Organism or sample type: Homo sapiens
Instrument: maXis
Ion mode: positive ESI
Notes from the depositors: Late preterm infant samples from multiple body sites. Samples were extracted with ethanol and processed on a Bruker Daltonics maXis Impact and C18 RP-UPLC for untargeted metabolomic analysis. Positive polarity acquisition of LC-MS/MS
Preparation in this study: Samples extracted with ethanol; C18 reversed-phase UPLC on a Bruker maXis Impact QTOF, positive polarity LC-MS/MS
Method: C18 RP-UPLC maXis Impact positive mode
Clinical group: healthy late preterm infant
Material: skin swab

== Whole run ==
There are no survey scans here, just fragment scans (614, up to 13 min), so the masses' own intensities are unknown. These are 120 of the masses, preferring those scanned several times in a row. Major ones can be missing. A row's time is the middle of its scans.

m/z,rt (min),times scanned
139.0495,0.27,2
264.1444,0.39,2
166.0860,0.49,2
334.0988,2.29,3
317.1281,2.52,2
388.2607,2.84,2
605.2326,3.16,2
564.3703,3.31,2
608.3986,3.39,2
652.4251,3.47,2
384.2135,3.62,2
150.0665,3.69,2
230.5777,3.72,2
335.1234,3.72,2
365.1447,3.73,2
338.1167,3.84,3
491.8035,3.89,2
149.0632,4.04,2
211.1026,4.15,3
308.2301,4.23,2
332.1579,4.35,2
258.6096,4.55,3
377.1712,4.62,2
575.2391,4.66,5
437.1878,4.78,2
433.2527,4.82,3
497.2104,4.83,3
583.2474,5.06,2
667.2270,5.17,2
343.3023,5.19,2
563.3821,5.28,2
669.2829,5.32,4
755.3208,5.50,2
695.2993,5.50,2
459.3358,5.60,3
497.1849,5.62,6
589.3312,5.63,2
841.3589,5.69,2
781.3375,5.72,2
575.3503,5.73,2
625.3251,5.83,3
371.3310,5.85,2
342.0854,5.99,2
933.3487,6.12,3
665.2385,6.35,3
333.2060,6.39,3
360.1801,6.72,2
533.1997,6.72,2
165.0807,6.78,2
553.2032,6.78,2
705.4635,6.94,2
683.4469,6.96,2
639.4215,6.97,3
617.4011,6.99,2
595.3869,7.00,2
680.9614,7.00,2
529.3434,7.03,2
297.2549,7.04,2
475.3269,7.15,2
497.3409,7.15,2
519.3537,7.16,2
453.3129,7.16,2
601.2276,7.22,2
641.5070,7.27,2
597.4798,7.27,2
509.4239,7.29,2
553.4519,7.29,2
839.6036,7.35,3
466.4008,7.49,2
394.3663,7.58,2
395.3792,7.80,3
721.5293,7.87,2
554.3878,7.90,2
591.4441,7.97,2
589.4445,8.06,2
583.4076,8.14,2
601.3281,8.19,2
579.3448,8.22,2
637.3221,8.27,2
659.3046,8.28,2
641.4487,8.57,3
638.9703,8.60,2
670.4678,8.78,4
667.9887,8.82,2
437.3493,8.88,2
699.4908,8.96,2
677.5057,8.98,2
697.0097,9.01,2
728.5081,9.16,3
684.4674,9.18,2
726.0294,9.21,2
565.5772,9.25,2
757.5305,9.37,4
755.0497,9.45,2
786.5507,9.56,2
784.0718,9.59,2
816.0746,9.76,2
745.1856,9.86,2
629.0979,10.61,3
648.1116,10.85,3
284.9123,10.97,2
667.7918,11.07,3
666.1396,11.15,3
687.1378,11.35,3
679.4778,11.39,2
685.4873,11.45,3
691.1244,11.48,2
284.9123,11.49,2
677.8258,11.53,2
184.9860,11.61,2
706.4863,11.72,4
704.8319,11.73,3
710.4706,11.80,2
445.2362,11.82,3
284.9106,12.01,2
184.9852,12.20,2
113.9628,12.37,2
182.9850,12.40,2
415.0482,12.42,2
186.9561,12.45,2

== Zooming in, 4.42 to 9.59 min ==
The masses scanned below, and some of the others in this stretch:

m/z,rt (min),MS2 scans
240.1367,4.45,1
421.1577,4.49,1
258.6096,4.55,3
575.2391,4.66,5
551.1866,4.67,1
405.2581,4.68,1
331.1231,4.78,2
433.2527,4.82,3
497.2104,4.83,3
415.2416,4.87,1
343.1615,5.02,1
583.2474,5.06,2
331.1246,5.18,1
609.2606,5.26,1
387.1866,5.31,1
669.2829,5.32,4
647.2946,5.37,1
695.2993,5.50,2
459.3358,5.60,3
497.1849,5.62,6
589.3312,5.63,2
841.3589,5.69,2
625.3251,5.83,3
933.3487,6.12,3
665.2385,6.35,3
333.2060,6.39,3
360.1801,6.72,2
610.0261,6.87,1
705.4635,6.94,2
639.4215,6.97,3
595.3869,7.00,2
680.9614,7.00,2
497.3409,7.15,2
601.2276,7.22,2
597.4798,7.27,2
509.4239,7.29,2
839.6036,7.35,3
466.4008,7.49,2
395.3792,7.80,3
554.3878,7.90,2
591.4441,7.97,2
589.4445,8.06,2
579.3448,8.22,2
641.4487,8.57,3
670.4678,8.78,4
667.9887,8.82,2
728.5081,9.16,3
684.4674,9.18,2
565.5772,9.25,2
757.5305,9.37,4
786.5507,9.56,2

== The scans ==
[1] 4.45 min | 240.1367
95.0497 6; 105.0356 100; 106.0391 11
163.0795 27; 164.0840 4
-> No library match. Candidate ion formulas, none certain: C8H22N3O3S+ 0.28.

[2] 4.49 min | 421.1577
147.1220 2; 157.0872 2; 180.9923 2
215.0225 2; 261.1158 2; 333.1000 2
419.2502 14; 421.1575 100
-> Best ion formula, uncertain: C23H26NaO6+. This ion alone may not settle the call.

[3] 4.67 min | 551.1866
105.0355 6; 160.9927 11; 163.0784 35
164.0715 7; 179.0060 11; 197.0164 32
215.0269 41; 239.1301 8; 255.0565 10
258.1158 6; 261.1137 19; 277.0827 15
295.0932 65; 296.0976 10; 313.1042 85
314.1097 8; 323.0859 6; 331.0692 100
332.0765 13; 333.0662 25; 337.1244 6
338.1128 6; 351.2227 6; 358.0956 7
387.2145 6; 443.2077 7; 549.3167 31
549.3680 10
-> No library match. Candidate ion formulas, none certain: C25H31N2O12+ 0.10.

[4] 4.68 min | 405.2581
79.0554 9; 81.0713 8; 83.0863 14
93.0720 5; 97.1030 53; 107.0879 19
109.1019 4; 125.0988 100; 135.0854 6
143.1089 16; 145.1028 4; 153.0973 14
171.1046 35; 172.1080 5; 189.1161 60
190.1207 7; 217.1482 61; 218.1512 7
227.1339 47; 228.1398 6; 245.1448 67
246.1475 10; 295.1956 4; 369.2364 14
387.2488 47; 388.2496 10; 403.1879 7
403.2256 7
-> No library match. Formula: undetermined. Precursor loses H2O to 387.2488, 2 H2O to 369.2364. By mass alone: 97.1030 C7H13+, 83.0863 C6H11+, 81.0713 C6H9+, 79.0554 C6H7+.

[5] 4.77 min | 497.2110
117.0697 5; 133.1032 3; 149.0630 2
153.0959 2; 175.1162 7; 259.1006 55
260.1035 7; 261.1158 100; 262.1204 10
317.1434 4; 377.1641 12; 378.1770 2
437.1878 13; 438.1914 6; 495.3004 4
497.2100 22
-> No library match. Candidate ion formulas, none certain: C27H33N2O5S+ 0.14. Precursor loses C2H4O2 to 437.1878.

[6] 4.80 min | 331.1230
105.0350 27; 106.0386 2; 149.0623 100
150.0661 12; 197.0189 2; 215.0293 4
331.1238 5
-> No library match. Candidate ion formulas, none certain: C16H19N4O2S+ 0.51. The first would be C16H18N4O2S as [M+H]+. Under C16H19N4O2S+: peaks explained: 149.0623 C6H13O2S+, 105.0350 C7H5O+.

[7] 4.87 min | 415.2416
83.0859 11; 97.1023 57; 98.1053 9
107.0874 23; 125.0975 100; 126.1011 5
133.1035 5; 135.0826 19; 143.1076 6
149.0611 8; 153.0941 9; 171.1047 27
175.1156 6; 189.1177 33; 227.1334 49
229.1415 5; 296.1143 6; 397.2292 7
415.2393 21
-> Best ion formula, uncertain: C23H36NaO5+. This ion alone may not settle the call. Confidence 0.59.
Peak assignments:
  83.0859 C6H11+
  97.1023 C7H13+
  107.0874 C8H11+
  125.0975 C8H13O+
  135.0826 C9H11O+
  143.1076 C8H15O2+
  149.0611 C9H9O2+

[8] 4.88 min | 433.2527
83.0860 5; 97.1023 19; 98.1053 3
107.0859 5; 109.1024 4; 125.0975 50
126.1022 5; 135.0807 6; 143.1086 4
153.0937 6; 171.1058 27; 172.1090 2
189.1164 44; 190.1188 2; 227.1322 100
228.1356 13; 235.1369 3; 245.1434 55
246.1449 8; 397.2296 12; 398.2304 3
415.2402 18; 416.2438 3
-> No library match. Formula: undetermined. Precursor loses H2O to 415.2402, 2 H2O to 397.2296. By mass alone: 97.1023 C7H13+.

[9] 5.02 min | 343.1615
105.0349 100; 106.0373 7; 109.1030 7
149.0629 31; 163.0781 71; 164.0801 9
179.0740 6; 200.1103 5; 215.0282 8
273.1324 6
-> Best ion formula, uncertain: C20H24ClN2O+. A better scan would help confirm this. Some main peaks are unassigned, so the spectrum may be mixed.

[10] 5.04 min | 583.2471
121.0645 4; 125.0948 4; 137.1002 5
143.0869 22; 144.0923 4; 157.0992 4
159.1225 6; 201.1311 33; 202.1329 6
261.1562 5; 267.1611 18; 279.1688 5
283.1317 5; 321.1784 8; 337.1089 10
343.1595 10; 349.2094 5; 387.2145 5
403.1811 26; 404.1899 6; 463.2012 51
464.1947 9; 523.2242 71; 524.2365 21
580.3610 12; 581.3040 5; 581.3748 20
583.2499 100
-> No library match. Formula: undetermined. Precursor loses C2H4O2 to 523.2242, C6H12O6 to 403.1811.

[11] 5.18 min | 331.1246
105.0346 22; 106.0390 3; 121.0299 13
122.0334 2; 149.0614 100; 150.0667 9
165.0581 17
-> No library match. Candidate ion formulas, none certain: C12H19N4O7+ 0.18.

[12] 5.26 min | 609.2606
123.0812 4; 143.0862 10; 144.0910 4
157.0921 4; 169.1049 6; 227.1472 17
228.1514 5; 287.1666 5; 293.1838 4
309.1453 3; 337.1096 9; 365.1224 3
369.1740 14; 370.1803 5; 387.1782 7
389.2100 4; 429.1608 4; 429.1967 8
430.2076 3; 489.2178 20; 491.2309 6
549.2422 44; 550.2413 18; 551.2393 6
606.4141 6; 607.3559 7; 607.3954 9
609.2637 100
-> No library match. Formula: undetermined. Precursor loses C2H4O2 to 549.2422, C6H12O6 to 429.1967.

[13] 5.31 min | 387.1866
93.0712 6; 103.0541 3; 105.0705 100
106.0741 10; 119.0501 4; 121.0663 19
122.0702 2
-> Best ion formula, uncertain: C19H28N2NaO5+. This ion alone may not settle the call. Confidence 0.59.
Peak assignments:
  93.0712 C7H9+
  105.0705 C8H9+
  119.0501 C8H7O+
  121.0663 C8H9O+

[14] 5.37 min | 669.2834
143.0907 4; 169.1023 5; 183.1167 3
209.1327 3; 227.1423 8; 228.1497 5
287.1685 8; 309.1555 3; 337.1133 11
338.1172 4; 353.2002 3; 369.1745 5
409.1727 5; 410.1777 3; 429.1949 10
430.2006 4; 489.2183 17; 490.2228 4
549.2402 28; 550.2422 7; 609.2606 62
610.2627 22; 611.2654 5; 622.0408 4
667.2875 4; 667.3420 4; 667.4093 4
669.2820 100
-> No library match. Formula: undetermined. Precursor loses C2H4O2 to 609.2606, C6H12O6 to 489.2183.

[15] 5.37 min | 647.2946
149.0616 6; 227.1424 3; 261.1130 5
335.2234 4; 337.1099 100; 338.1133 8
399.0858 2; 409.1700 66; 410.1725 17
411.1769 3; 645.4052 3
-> Best ion formula, uncertain: C30H47O15+. This ion alone may not settle the call. Confidence 0.72.
Peak assignments:
  149.0616 C9H9O2+
  261.1130 C15H17O4+
  335.2234 C20H31O4+
  409.1700 C17H29O11+

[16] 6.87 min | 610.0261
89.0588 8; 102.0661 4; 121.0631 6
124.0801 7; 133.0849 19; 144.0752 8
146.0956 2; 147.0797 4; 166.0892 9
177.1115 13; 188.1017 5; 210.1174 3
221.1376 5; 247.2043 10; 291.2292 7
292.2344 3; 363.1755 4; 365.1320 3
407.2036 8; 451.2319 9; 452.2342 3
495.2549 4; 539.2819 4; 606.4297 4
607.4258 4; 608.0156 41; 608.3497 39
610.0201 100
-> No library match. Formula: undetermined. By mass alone: 144.0752 C5H10N3O2+, 89.0588 C4H9O2+. Possible markers: 89.0588 (polyethylene glycol unit).

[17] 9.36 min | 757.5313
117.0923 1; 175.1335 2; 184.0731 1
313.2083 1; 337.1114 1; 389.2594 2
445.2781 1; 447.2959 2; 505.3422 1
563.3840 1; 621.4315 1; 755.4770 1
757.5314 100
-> Best ion formula, uncertain: C42H75N2NaO6P+. This ion alone may not settle the call. Confidence 0.72.
Peak assignments:
  117.0923 C6H13O2+
  175.1335 C9H19O3+
  757.5314 precursor

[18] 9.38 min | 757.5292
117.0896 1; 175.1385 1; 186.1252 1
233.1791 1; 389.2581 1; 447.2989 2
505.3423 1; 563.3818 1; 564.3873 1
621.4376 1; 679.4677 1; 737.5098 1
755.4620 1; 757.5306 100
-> Best ion formula, uncertain: C42H75N2NaO6P+. This ion alone may not settle the call. Confidence 0.86.
Peak assignments:
  117.0896 C6H13O2+
  186.1252 C11H17NNa+
  757.5306 precursor

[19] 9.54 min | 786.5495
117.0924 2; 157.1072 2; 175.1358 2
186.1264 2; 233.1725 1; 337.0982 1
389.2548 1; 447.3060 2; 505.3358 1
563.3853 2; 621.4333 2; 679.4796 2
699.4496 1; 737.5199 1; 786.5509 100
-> A weak lead: PC O-36:6, C44H78NO7P, [M+Na]+. This ion alone may not settle the call. Confidence 0.54.
Peak assignments:
  117.0924 C6H13O2+
  233.1725 C12H25O4+
  786.5509 precursor

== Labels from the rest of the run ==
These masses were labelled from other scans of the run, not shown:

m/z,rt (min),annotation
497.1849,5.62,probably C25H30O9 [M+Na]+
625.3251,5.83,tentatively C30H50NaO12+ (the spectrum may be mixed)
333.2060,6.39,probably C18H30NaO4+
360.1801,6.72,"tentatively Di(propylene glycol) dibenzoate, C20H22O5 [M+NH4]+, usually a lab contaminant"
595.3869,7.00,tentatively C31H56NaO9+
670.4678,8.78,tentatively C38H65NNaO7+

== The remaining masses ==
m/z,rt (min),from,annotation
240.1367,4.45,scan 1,no label
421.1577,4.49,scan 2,tentatively C23H26NaO6+
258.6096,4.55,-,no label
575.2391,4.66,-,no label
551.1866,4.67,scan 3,no label
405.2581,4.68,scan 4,no label
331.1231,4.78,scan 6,no label
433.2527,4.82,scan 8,no label
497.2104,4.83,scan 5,no label
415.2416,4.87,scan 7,tentatively C23H36NaO5+
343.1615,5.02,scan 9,tentatively C20H24ClN2O+ (the spectrum may be mixed)
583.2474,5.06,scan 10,no label
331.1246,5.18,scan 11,no label
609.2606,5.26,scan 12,no label
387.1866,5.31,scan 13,tentatively C19H28N2NaO5+
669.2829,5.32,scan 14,no label
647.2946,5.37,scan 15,tentatively C30H47O15+
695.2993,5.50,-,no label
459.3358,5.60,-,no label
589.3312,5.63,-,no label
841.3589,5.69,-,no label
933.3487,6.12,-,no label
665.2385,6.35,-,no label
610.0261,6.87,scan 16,no label
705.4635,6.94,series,"likely a PEG-type polymer or detergent, one of a series with steps of C2H4O"
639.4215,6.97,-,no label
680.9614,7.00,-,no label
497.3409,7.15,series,"likely a PEG-type polymer or detergent, one of a series with steps of C2H4O"
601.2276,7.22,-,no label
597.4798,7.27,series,"likely a PEG-type polymer or detergent, one of a series with steps of C2H4O"
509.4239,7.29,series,"likely a PEG-type polymer or detergent, one of a series with steps of C2H4O"
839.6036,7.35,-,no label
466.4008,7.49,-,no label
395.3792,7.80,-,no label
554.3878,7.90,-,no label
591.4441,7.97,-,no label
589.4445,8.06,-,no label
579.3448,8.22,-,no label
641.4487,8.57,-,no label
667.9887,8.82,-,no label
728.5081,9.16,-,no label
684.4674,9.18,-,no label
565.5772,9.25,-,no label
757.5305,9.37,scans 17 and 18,tentatively C42H75N2NaO6P+
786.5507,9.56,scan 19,"tentatively PC O-36:6, C44H78NO7P [M+Na]+"